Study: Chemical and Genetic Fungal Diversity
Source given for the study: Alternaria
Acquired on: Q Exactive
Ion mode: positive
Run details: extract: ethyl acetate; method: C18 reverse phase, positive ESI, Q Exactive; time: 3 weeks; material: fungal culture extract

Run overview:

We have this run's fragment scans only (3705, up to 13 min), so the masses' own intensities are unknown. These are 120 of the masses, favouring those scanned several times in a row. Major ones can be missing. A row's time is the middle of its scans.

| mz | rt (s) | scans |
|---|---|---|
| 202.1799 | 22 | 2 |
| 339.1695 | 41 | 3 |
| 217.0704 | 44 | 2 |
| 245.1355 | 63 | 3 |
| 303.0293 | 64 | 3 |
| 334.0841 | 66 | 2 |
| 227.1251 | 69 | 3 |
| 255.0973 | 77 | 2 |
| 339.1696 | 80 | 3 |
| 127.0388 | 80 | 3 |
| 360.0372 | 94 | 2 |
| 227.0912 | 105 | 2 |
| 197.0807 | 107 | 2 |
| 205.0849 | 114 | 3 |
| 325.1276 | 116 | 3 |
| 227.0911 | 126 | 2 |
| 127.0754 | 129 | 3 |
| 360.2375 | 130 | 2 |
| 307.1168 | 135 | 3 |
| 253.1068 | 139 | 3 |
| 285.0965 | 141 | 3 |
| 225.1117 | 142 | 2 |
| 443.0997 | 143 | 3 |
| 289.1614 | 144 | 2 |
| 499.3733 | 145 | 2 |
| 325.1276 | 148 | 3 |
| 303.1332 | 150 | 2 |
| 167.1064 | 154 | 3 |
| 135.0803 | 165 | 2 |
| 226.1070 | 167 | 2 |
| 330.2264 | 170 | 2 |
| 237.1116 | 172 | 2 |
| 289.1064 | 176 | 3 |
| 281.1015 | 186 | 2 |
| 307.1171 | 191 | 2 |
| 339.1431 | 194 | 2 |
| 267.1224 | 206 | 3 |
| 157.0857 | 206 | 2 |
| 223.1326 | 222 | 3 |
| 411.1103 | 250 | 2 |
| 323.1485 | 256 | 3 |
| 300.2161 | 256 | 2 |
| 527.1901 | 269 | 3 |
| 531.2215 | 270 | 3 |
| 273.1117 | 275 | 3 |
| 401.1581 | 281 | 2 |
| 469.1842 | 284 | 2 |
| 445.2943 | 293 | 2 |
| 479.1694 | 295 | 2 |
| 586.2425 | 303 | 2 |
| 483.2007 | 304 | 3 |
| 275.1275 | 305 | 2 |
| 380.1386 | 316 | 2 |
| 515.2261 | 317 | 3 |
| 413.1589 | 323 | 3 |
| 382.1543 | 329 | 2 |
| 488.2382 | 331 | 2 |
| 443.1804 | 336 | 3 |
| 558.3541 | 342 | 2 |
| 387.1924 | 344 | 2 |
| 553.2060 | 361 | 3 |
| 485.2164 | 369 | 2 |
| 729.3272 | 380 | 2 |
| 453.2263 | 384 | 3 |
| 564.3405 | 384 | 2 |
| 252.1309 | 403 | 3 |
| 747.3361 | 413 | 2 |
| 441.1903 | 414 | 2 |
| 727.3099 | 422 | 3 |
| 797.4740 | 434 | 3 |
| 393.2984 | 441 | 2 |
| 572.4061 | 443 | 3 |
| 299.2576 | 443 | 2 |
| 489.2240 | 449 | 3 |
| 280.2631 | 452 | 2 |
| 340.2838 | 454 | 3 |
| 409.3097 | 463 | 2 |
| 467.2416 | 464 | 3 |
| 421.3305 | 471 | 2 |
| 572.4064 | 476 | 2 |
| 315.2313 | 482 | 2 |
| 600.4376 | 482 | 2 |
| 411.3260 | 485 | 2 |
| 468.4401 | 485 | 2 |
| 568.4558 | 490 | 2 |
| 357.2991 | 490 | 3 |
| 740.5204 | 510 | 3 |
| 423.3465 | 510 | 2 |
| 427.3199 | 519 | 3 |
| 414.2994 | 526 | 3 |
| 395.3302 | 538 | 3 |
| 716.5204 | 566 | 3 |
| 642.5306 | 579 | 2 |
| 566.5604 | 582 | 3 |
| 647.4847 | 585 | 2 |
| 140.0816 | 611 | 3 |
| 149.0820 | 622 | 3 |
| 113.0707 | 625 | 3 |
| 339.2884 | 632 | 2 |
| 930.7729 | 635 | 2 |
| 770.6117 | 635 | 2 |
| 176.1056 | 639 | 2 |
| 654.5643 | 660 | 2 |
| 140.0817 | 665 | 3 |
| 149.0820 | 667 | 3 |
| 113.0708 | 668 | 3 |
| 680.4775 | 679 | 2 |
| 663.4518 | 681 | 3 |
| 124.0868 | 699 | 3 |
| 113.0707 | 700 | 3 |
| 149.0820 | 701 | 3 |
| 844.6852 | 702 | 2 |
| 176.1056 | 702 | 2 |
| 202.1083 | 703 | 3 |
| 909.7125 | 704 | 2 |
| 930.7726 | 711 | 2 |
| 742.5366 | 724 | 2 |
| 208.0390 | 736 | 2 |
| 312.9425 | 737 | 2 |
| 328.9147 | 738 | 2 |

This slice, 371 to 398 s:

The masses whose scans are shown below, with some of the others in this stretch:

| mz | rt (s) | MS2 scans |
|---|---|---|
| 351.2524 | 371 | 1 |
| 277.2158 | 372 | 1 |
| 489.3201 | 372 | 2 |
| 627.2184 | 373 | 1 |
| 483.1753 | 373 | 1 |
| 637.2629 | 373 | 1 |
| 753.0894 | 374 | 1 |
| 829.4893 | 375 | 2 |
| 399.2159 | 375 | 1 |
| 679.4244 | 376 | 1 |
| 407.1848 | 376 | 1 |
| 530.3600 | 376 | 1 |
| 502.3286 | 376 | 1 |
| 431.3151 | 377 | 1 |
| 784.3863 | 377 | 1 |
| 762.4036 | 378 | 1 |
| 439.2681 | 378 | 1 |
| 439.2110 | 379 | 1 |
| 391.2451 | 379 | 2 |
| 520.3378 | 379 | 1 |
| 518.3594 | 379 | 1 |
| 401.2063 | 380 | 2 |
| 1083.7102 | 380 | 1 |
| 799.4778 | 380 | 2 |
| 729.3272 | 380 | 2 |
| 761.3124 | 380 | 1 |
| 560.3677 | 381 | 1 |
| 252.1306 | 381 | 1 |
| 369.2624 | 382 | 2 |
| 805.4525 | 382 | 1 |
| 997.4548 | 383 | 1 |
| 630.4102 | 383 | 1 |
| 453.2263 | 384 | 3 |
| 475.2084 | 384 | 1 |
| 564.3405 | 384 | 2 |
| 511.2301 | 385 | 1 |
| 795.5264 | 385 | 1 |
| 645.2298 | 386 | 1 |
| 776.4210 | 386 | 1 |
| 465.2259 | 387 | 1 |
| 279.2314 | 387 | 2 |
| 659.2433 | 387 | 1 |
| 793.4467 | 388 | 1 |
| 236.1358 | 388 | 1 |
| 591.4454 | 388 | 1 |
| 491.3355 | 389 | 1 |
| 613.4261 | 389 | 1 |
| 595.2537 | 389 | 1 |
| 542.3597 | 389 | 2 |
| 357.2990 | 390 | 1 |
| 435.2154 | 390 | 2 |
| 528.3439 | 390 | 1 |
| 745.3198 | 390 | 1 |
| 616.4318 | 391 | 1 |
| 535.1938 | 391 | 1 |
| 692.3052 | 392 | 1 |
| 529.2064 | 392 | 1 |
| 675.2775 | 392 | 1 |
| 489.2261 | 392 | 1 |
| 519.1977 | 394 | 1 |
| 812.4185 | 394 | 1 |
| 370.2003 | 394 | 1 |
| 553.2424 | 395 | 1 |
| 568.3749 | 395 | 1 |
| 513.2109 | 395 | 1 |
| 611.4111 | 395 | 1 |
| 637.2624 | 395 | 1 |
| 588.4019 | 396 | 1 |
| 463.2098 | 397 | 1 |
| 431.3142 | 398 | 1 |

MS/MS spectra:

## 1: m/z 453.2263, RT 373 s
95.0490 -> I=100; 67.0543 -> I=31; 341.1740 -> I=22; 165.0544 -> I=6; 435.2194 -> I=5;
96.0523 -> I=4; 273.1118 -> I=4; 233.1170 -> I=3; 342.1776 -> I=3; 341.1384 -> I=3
Ion formula C27H33O6+; adduct and structure open. Confidence 0.99.
Peak formulas, by exact mass: 67.0543: C5H7+ | 95.0490: C6H7O+ | 165.0544: C9H9O3+ | 341.1740: C21H25O4+

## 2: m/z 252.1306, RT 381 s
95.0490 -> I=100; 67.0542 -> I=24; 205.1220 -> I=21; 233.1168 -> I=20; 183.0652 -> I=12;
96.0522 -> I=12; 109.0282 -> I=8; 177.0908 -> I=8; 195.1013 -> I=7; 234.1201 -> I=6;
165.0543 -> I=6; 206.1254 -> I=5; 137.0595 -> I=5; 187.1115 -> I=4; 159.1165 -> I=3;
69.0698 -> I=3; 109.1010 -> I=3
By mass alone: 95.0490 C6H7O+, 67.0542 C5H7+.

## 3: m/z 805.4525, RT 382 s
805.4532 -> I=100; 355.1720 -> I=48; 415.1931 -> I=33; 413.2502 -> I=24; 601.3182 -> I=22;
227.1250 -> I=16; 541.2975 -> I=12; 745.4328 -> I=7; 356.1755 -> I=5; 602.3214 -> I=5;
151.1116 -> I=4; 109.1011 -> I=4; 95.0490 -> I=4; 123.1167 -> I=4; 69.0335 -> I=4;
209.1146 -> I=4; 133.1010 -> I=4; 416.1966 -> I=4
Neutral losses: C2H4O2 to 745.4328. By mass alone: 151.1116 C10H15O+, 133.1010 C10H13+, 123.1167 C9H15+, 109.1011 C8H13+, 95.0490 C6H7O+, 69.0335 C4H5O+.

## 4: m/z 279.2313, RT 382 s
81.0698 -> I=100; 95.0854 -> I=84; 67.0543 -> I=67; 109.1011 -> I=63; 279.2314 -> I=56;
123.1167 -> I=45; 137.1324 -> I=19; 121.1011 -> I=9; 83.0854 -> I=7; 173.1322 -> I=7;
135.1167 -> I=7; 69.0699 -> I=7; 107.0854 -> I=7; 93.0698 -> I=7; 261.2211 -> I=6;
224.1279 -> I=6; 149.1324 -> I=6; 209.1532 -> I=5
Ion formula C18H31O2+; adduct and structure open. Confidence 1.00. Class: Fatty Acyls. May be an in-source fragment.
Peak formulas, by exact mass: 67.0543: C5H7+ | 69.0699: C5H9+ | 81.0698: C6H9+ | 83.0854: C6H11+ | 93.0698: C7H9+ | 95.0854: C7H11+ | 107.0854: C8H11+ | 109.1011: C8H13+ | 121.1011: C9H13+ | 123.1167: C9H15+ | 135.1167: C10H15+ | 137.1324: C10H17+ | 149.1324: C11H17+ | 209.1532: C13H21O2+ (loss of C5H10) | 261.2211: C18H29O+ (loss of H2O) | 279.2314: C18H31O2+ precursor

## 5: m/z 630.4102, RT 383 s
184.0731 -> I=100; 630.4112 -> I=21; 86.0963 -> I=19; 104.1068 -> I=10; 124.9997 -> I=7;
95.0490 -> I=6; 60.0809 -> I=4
Level 4: C33H61NO8P+.
Peak formulas, by exact mass: 60.0809: C3H10N+ | 86.0963: C5H12N+ | 95.0490: C6H7O+ | 104.1068: C5H14NO+ | 124.9997: C2H6O4P+ | 184.0731: C5H15NO4P+ | 630.4112: C33H61NO8P+ precursor

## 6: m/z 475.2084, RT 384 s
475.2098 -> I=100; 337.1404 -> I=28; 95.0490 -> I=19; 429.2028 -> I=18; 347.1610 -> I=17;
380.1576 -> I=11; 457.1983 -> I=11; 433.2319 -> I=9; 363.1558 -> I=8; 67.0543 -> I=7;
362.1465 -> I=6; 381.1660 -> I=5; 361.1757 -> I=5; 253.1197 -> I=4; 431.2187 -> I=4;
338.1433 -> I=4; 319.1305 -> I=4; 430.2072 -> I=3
C27H32NaO6+; most likely C27H32O6 as [M+Na]+. No structure assigned. Confidence 0.92.
Peak formulas, by exact mass: 67.0543: C5H7+ | 95.0490: C6H7O+ | 253.1197: C15H18NaO2+ | 319.1305: C19H20NaO3+ | 337.1404: C19H22NaO4+ | 347.1610: C21H24NaO3+ | 363.1558: C21H24NaO4+ | 380.1576: C21H25NaO5+• | 381.1660: C21H26NaO5+ (loss of C6H6O) | 429.2028: C26H30NaO4+ (loss of CH2O2) | 431.2187: C26H32NaO4+ (loss of CO2) | 457.1983: C27H30NaO5+ (loss of H2O) | 475.2098: C27H32NaO6+ precursor

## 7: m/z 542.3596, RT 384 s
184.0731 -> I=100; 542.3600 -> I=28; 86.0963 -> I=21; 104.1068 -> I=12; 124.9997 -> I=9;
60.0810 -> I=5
Ion formula C29H53NO6P+; adduct and structure open. Confidence 0.99.
Structure candidates for C29H53NO6P [M]+, most likely first: CCCCCC=CCC=CCC=CCC=CCCCC(=O)OC(CC)COP(=O)(O)OCC[N+](C)(C)C, p=10% | CC(CCC(=O)O)C1CCC2C3CCC4CC(OP(=O)(O)OCC[N+](C)(C)C)CCC4(C)C3CCC12C, p=4% | something else, p=86%
Peak formulas, by exact mass: 60.0810: C3H10N+ | 86.0963: C5H12N+ | 104.1068: C5H14NO+ | 124.9997: C2H6O4P+ | 184.0731: C5H15NO4P+ | 542.3600: C29H53NO6P+ precursor

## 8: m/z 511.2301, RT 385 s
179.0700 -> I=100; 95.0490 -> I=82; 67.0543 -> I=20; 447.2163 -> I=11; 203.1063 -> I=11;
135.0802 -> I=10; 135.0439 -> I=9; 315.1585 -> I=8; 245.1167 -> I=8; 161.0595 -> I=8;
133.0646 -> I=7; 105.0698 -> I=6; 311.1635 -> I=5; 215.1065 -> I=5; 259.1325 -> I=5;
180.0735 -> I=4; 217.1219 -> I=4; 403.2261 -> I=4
Ion formula probably C27H36NaO8+. A better scan would help confirm this. Confidence 0.67.
Peak formulas, by exact mass: 67.0543: C5H7+ | 95.0490: C6H7O+ | 105.0698: C8H9+ | 133.0646: C9H9O+ | 135.0439: C8H7O2+ | 135.0802: C9H11O+ | 161.0595: C10H9O2+ | 179.0700: C10H11O3+ | 203.1063: C13H15O2+ | 215.1065: C14H15O2+ | 217.1219: C14H17O2+ | 245.1167: C15H17O3+ | 259.1325: C16H19O3+ | 311.1635: C20H23O3+ | 315.1585: C19H23O4+

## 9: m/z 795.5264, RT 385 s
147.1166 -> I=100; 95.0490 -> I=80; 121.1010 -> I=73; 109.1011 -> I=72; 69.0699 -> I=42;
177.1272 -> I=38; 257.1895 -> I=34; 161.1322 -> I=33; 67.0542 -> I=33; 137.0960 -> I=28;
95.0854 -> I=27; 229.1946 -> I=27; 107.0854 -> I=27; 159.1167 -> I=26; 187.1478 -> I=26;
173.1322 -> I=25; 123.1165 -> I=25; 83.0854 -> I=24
By mass alone: 173.1322 C13H17+, 161.1322 C12H17+, 159.1167 C12H15+, 147.1166 C11H15+, 137.0960 C9H13O+, 123.1165 C9H15+, 121.1010 C9H13+, 109.1011 C8H13+, 107.0854 C8H11+, 95.0854 C7H11+, 95.0490 C6H7O+, 83.0854 C6H11+, 69.0699 C5H9+, 67.0542 C5H7+.

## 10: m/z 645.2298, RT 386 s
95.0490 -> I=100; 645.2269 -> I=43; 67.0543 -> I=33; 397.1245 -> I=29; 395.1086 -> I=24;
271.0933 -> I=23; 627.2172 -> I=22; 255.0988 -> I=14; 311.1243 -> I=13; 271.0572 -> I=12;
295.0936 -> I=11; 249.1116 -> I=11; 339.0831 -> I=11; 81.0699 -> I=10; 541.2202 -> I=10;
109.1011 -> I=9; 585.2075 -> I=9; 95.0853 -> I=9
Candidate ion formulas, none certain: C34H38NaO11+, score 0.78. If right, neutral C34H38O11, [M+Na]+. If C34H38NaO11+: assigned product ions: 627.2172 C34H36NaO10+, 585.2075 C32H34NaO9+, 397.1245 C20H22NaO7+, 395.1086 C20H20NaO7+, 339.0831 C17H16NaO6+, 311.1243 C17H20NaO4+, 295.0936 C16H16NaO4+, 271.0933 C14H16NaO4+, 271.0572 C13H12NaO5+, 255.0988 C14H16NaO3+, 249.1116 C14H17O4+, 109.1011 C8H13+, 95.0853 C7H11+, 95.0490 C6H7O+, 81.0699 C6H9+, 67.0543 C5H7+.

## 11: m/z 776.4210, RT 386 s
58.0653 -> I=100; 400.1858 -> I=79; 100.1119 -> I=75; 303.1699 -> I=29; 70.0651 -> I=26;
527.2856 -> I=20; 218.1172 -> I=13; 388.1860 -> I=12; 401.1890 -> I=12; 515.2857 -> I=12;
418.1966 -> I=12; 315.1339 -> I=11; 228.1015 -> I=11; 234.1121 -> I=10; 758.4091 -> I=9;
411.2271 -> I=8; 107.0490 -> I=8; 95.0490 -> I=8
C42H58N5O9+; most likely C42H57N5O9 as [M+H]+. No structure assigned. Confidence 0.81.
Peak formulas, by exact mass: 58.0653: C3H8N+ | 70.0651: C4H8N+ | 95.0490: C6H7O+ | 100.1119: C6H14N+ | 107.0490: C7H7O+ | 218.1172: C13H16NO2+ | 228.1015: C14H14NO2+ | 234.1121: C13H16NO3+ | 303.1699: C17H23N2O3+ | 315.1339: C17H19N2O4+ | 388.1860: C20H26N3O5+ | 400.1858: C21H26N3O5+ | 411.2271: C24H31N2O4+ | 418.1966: C21H28N3O6+ | 515.2857: C27H39N4O6+ | 527.2856: C28H39N4O6+ | 758.4091: C42H56N5O8+ (loss of H2O)

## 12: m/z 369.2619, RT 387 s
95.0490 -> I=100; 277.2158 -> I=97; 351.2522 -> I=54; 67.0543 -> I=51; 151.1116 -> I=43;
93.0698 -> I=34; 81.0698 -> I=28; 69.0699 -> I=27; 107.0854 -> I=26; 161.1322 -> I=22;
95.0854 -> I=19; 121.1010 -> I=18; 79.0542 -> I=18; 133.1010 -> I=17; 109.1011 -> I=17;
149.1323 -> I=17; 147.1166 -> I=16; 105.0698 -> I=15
A weak lead: MG 18:3;O, C21H36O5, [M+H]+. Confidence 0.70.
Peak formulas, by exact mass: 67.0543: C5H7+ | 69.0699: C5H9+ | 79.0542: C6H7+ | 81.0698: C6H9+ | 93.0698: C7H9+ | 95.0490: C6H7O+ | 95.0854: C7H11+ | 105.0698: C8H9+ | 107.0854: C8H11+ | 109.1011: C8H13+ | 121.1010: C9H13+ | 133.1010: C10H13+ | 147.1166: C11H15+ | 149.1323: C11H17+ | 151.1116: C10H15O+ | 161.1322: C12H17+ | 277.2158: C18H29O2+ (loss of C3H8O3) | 351.2522: C21H35O4+ (loss of H2O)

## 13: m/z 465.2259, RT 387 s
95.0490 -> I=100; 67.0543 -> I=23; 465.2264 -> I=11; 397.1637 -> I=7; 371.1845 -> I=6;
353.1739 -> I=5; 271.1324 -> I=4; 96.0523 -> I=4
Ion formula C28H33O6+; adduct and structure open. Confidence 0.99.
Peak formulas, by exact mass: 67.0543: C5H7+ | 95.0490: C6H7O+ | 271.1324: C17H19O3+ | 353.1739: C22H25O4+ | 371.1845: C22H27O5+ (loss of C6H6O) | 397.1637: C23H25O6+ (loss of C5H8) | 465.2264: C28H33O6+ precursor

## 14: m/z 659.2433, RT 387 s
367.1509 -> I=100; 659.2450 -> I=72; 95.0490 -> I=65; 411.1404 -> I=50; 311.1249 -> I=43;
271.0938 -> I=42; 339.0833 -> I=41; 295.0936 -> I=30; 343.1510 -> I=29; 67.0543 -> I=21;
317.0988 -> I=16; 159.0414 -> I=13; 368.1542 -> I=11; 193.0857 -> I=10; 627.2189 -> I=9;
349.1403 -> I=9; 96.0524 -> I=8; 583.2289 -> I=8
By mass alone: 95.0490 C6H7O+, 67.0543 C5H7+.

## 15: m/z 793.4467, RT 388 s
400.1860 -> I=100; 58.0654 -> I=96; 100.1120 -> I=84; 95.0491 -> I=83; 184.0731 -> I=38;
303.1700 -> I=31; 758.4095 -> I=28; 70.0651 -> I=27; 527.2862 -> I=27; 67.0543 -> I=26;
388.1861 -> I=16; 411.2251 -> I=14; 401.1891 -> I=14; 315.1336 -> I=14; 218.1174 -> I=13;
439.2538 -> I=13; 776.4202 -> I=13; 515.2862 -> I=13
Appears at about the same time as scan 11, and the two masses fit one molecule, C42H57N5O9, as [M+H]+ there and [M+NH4]+ here. From this scan alone: Neutral losses: NH3 to 776.4202, H2O + NH3 to 758.4095. By mass alone: 100.1120 C6H14N+, 95.0491 C6H7O+, 70.0651 C4H8N+, 67.0543 C5H7+, 58.0654 C3H8N+. Commonly read as 70.0651 (proline immonium), though other structures fit.

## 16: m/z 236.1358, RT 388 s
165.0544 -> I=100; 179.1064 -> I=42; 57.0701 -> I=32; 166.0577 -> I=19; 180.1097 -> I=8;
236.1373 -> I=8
Ion formula probably C14H19O3+. The selected precursor is its M+1 isotope peak. Confidence 0.90.

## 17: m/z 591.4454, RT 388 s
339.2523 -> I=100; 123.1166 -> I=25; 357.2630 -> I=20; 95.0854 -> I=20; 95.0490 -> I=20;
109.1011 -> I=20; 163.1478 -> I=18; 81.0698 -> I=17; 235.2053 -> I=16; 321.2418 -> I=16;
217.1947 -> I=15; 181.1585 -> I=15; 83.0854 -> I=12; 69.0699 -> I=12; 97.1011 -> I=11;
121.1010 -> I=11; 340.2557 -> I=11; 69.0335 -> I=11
By mass alone: 163.1478 C12H19+, 123.1166 C9H15+, 121.1010 C9H13+, 109.1011 C8H13+, 97.1011 C7H13+, 95.0854 C7H11+, 95.0490 C6H7O+, 83.0854 C6H11+, 81.0698 C6H9+, 69.0699 C5H9+, 69.0335 C4H5O+.

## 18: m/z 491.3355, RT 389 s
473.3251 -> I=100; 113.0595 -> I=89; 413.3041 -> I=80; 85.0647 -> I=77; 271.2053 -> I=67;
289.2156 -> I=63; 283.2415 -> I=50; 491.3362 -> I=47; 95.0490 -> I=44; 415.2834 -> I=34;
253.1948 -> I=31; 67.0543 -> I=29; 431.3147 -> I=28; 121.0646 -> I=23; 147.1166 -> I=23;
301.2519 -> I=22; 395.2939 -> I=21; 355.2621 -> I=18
Ion formula C29H47O6+; adduct and structure open. Confidence 1.00.
Peak formulas, by exact mass: 67.0543: C5H7+ | 85.0647: C5H9O+ | 95.0490: C6H7O+ | 113.0595: C6H9O2+ | 121.0646: C8H9O+ | 147.1166: C11H15+ | 253.1948: C19H25+ | 271.2053: C19H27O+ | 283.2415: C21H31+ | 289.2156: C19H29O2+ | 301.2519: C21H33O+ | 355.2621: C24H35O2+ | 395.2939: C27H39O2+ | 413.3041: C27H41O3+ (loss of C2H6O3) | 415.2834: C26H39O4+ (loss of C3H8O2) | 431.3147: C27H43O4+ (loss of C2H4O2) | 473.3251: C29H45O5+ (loss of H2O) | 491.3362: C29H47O6+ precursor

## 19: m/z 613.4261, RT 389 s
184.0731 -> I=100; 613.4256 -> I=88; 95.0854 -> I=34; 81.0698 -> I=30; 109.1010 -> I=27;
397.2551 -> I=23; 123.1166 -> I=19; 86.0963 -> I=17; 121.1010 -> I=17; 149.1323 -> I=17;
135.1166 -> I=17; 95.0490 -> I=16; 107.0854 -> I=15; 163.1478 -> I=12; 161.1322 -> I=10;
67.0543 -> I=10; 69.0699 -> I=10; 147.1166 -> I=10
By mass alone: 163.1478 C12H19+, 161.1322 C12H17+, 149.1323 C11H17+, 147.1166 C11H15+, 135.1166 C10H15+, 123.1166 C9H15+, 121.1010 C9H13+, 109.1010 C8H13+, 107.0854 C8H11+, 95.0854 C7H11+, 95.0490 C6H7O+, 86.0963 C5H12N+, 81.0698 C6H9+, 69.0699 C5H9+, 67.0543 C5H7+.

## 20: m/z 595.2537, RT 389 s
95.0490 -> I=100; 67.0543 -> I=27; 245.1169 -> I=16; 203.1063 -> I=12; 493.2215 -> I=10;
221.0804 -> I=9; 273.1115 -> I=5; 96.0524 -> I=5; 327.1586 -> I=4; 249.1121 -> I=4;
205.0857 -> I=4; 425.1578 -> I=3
Ion formula probably C33H39O10+. Confidence 0.79.
Peak formulas, by exact mass: 67.0543: C5H7+ | 95.0490: C6H7O+ | 203.1063: C13H15O2+ | 221.0804: C12H13O4+ | 245.1169: C15H17O3+ | 273.1115: C16H17O4+ | 493.2215: C29H33O7+

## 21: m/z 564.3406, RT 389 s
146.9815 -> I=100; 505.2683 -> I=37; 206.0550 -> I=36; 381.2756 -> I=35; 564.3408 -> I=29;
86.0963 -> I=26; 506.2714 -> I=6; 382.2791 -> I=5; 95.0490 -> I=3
Ion formula probably C29H52NNaO6P+. Another ion of the same compound would help confirm this. Confidence 0.69.
Peak formulas, by exact mass: 86.0963: C5H12N+ | 146.9815: C2H5NaO4P+ | 206.0550: C5H14NNaO4P+ | 505.2683: C26H43NaO6P+ (loss of C3H9N) | 564.3408: C29H52NNaO6P+ precursor

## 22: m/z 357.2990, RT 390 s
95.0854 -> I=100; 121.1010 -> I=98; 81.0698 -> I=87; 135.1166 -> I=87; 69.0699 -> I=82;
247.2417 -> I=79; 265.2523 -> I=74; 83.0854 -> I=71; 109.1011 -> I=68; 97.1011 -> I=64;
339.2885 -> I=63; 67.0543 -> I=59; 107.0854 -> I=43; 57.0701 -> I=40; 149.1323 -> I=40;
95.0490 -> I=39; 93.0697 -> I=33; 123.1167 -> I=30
Lipid MG 18:1 (C21H40O4, [M+H]+); chains and positions are not fixed. Confidence 0.97.
Peak formulas, by exact mass: 57.0701: C4H9+ | 67.0543: C5H7+ | 69.0699: C5H9+ | 81.0698: C6H9+ | 83.0854: C6H11+ | 93.0697: C7H9+ | 95.0490: C6H7O+ | 95.0854: C7H11+ | 97.1011: C7H13+ | 107.0854: C8H11+ | 109.1011: C8H13+ | 121.1010: C9H13+ | 123.1167: C9H15+ | 135.1166: C10H15+ | 149.1323: C11H17+ | 247.2417: C18H31+ | 265.2523: C18H33O+ (loss of C3H8O3) | 339.2885: C21H39O3+ (loss of H2O)

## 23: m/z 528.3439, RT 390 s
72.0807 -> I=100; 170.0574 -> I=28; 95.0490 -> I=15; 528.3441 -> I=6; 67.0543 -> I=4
Ion formula C28H51NO6P+; adduct and structure open. Confidence 0.94.
Peak formulas, by exact mass: 72.0807: C4H10N+ | 95.0490: C6H7O+ | 170.0574: C4H13NO4P+ | 528.3441: C28H51NO6P+ precursor

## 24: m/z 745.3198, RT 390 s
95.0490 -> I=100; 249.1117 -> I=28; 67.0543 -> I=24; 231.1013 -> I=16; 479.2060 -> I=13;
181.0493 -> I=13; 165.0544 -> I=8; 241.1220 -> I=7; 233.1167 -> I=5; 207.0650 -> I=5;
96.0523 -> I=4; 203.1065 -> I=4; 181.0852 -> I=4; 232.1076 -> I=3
C42H49O12+; most likely C42H48O12 as [M+H]+. No structure assigned. Confidence 0.80.
Structure candidates for C42H48O12 [M+H]+, most likely first: CC=CC=CC(O)=C1C(=O)C2(C)C(=O)C(C)(O)C1C(C(=O)C1=C(O)C3(C)C4C(=C(O)C=CC=CC)C(O)=C(C)C(=O)C4(C)OC3(O)C(C)C1=O)C2C=CC (in silico), p=12% | CC=CC=CC(O)=C1C(=O)C2(C)C(=O)C(C)(O)C1C(C(=O)C1=C(O)C3(C)C(OC4(C)C(O)=C(C)C(=O)C(=C(O)C=CC=CC)C43)C(C)(O)C1=O)C2C=CC (in silico), p=3% | something else, p=85%
Peak formulas, by exact mass: 67.0543: C5H7+ | 95.0490: C6H7O+ | 165.0544: C9H9O3+ | 181.0493: C9H9O4+ | 203.1065: C13H15O2+ | 207.0650: C11H11O4+ | 231.1013: C14H15O3+ | 233.1167: C14H17O3+ | 241.1220: C16H17O2+ | 249.1117: C14H17O4+ | 479.2060: C28H31O7+

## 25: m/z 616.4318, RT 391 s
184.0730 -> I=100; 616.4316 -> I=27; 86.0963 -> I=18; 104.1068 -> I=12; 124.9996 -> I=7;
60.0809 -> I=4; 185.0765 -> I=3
A weak lead: LPC 25:3 or its isomer PC O-25:3, C33H62NO7P, [M+H]+. Confidence 0.64.
Peak formulas, by exact mass: 60.0809: C3H10N+ | 86.0963: C5H12N+ | 104.1068: C5H14NO+ | 124.9996: C2H6O4P+ | 184.0730: C5H15NO4P+ | 616.4316: C33H63NO7P+ precursor

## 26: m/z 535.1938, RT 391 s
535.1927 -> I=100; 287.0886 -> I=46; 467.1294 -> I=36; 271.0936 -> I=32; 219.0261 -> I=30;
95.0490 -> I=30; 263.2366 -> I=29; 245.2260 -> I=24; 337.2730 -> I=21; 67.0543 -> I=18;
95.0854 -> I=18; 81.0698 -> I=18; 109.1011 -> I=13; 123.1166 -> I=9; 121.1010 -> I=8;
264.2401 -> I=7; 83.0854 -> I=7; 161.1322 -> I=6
C28H32NaO9+; most likely C28H32O9 as [M+Na]+. No structure assigned. A better scan would help confirm this. Confidence 0.72.
Structure candidates for C28H32O9 [M+Na]+, most likely first: Bisvertinolone, CC=CC=CC(O)=C1C(=O)C(C)(O)C2(O)OC3(C)C(=O)C(C)=C(O)C(=C(O)C=CC=CC)C3C2(C)C1=O, p=15% | something else, p=85%
Peak formulas, by exact mass: 67.0543: C5H7+ | 81.0698: C6H9+ | 83.0854: C6H11+ | 95.0490: C6H7O+ | 95.0854: C7H11+ | 109.1011: C8H13+ | 121.1010: C9H13+ | 123.1166: C9H15+ | 161.1322: C12H17+ | 219.0261: C9H8NaO5+ | 271.0936: C14H16NaO4+ | 287.0886: C14H16NaO5+ | 467.1294: C23H24NaO9+ (loss of C5H8) | 535.1927: C28H32NaO9+ precursor

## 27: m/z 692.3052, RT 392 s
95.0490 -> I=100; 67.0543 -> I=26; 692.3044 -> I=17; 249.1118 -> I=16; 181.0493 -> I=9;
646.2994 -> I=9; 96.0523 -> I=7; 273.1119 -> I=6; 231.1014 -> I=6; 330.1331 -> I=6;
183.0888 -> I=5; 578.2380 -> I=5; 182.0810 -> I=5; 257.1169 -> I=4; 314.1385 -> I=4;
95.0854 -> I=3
C38H46NO11+; most likely C38H42O11 as [M+NH4]+. No structure assigned. Confidence 0.80.
Peak formulas, by exact mass: 67.0543: C5H7+ | 95.0490: C6H7O+ | 181.0493: C9H9O4+ | 182.0810: C9H12NO3+ | 231.1014: C14H15O3+ | 249.1118: C14H17O4+ | 273.1119: C16H17O4+ | 330.1331: C18H20NO5+ | 578.2380: C32H36NO9+ | 646.2994: C37H44NO9+ (loss of CH2O2) | 692.3044: C38H46NO11+ precursor

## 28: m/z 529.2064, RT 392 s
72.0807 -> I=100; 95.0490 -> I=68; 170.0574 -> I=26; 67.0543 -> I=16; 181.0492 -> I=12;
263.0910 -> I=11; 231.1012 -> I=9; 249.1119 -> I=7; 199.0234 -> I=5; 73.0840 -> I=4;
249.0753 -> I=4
Ion formula probably C28H33O10+. Another ion of the same compound would help confirm this. Confidence 0.82.
Peak formulas, by exact mass: 67.0543: C5H7+ | 95.0490: C6H7O+ | 170.0574: C8H10O4+• | 181.0492: C9H9O4+ | 199.0234: C8H7O6+ | 231.1012: C14H15O3+ | 249.0753: C13H13O5+ | 249.1119: C14H17O4+ | 263.0910: C14H15O5+

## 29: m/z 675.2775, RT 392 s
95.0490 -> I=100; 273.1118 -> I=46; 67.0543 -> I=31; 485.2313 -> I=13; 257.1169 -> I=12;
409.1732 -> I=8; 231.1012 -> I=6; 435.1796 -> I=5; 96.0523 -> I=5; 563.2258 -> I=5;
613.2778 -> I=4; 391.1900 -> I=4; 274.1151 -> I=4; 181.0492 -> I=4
Ion formula probably C38H43O11+. Another ion of the same compound would help confirm this. Confidence 0.76.
Peak formulas, by exact mass: 67.0543: C5H7+ | 95.0490: C6H7O+ | 181.0492: C9H9O4+ | 231.1012: C14H15O3+ | 257.1169: C16H17O3+ | 273.1118: C16H17O4+ | 391.1900: C25H27O4+ | 435.1796: C26H27O6+ | 485.2313: C31H33O5+ | 563.2258: C32H35O9+ | 613.2778: C37H41O8+ (loss of CH2O3)

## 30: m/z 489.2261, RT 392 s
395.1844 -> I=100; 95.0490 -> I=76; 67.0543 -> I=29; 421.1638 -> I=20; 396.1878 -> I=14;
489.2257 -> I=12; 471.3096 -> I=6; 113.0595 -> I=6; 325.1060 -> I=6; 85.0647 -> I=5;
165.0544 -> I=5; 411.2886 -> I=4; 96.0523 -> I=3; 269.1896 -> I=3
Neutral losses: C5H8 to 421.1638. Candidate ion formulas, none certain: C30H33O6+, score 0.77. If C30H33O6+: peaks explained: 421.1638 C25H25O6+, 395.1844 C24H27O5+, 325.1060 C19H17O5+, 165.0544 C9H9O3+, 113.0595 C6H9O2+, 95.0490 C6H7O+, 85.0647 C5H9O+, 67.0543 C5H7+.

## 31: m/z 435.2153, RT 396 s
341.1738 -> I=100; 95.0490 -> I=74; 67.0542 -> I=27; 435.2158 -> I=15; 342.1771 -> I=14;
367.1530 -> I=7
Ion formula probably C27H31O5+. Another ion of the same compound would help confirm this. Confidence 0.88.
Peak formulas, by exact mass: 67.0542: C5H7+ | 95.0490: C6H7O+ | 341.1738: C21H25O4+ (loss of C6H6O) | 367.1530: C22H23O5+ (loss of C5H8) | 435.2158: C27H31O5+ precursor

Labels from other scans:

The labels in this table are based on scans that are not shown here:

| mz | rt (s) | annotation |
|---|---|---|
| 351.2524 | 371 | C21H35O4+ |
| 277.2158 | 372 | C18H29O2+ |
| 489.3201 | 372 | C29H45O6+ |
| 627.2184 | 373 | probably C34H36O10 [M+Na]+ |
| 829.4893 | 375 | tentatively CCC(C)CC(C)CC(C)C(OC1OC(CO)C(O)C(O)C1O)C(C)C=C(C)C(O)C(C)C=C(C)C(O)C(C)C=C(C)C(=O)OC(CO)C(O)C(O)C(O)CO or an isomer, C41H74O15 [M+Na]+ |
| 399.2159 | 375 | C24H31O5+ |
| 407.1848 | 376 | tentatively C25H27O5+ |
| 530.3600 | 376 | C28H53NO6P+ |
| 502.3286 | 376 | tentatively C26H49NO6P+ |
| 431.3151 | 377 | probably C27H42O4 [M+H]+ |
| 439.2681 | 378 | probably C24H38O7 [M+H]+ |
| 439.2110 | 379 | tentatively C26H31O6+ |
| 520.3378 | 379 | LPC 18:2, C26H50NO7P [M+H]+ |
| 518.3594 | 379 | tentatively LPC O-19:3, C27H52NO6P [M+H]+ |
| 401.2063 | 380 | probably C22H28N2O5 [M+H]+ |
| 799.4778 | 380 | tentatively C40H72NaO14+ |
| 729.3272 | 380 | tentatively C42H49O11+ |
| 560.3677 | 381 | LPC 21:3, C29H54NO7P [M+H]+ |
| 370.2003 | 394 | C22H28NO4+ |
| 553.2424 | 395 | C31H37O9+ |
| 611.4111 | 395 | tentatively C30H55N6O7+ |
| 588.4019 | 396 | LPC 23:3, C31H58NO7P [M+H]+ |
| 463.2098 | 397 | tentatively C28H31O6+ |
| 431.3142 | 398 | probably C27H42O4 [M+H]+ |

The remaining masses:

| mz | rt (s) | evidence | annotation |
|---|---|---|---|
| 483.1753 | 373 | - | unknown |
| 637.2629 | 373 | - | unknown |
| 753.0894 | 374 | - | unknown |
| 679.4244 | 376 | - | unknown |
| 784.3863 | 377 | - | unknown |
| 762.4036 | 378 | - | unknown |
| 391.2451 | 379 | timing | probably [M+Na]+ of the molecule that gives 369.2624 (tentatively MG 18:3;O) |
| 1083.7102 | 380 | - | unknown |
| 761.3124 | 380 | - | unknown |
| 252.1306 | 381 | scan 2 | unknown |
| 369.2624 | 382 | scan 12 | tentatively MG 18:3;O, C21H36O5 [M+H]+ |
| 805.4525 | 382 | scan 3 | unknown |
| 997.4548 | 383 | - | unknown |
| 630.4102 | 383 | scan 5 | C33H61NO8P+ |
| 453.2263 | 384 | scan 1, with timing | probably [M+H]+ of the molecule that gives 475.2084 (C27H32O6) |
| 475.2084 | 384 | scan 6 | probably C27H32O6 [M+Na]+ |
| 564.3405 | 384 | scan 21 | tentatively C29H52NNaO6P+ |
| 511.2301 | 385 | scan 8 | tentatively C27H36NaO8+ |
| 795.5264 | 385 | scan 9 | unknown |
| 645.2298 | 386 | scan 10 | unknown |
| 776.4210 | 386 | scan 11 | probably C42H57N5O9 [M+H]+ |
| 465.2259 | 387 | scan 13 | C28H33O6+ |
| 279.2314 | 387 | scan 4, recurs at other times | C18H31O2+ (perhaps background, or a peak's tail) |
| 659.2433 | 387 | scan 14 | unknown |
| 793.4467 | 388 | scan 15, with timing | probably [M+NH4]+ of the molecule that gives 776.4210 (C42H57N5O9) |
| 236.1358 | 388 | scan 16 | perhaps an isotope peak of C14H19O3+ |
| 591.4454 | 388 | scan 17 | unknown |
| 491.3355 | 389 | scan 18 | C29H47O6+ |
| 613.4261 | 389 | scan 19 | unknown |
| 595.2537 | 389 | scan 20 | tentatively C33H39O10+ |
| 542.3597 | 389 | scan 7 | C29H53NO6P+ |
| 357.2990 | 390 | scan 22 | MG 18:1, C21H40O4 [M+H]+ |
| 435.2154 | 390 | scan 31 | tentatively C27H31O5+ |
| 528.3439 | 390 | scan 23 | C28H51NO6P+ |
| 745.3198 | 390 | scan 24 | probably C42H48O12 [M+H]+ |
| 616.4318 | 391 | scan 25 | tentatively LPC 25:3 or its isomer PC O-25:3, C33H62NO7P [M+H]+ |
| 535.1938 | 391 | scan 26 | probably C28H32O9 [M+Na]+ |
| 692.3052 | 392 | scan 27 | probably C38H42O11 [M+NH4]+ |
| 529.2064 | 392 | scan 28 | tentatively C28H33O10+ |
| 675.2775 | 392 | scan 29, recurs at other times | tentatively C38H43O11+ (perhaps background, or a peak's tail) |
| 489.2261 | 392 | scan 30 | unknown |
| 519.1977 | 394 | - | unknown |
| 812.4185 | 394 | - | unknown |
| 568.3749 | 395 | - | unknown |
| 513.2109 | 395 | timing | probably [M+H]+ of the molecule that gives 535.1938 (C28H32O9) |
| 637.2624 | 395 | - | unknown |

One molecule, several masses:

- At 382 s, 2 masses probably come from one molecule, tentatively MG 18:3;O (C21H36O5): 369.2624 [M+H]+ and 391.2451 [M+Na]+.
- At 384 s, 2 masses probably come from one molecule, C27H32O6: 475.2084 [M+Na]+ and 453.2263 [M+H]+.
- At 386 s, 2 masses probably come from one molecule, C42H57N5O9: 776.4210 [M+H]+ and 793.4467 [M+NH4]+.
- At 391 s, 2 masses probably come from one molecule, C28H32O9: 535.1938 [M+Na]+ and 513.2109 [M+H]+.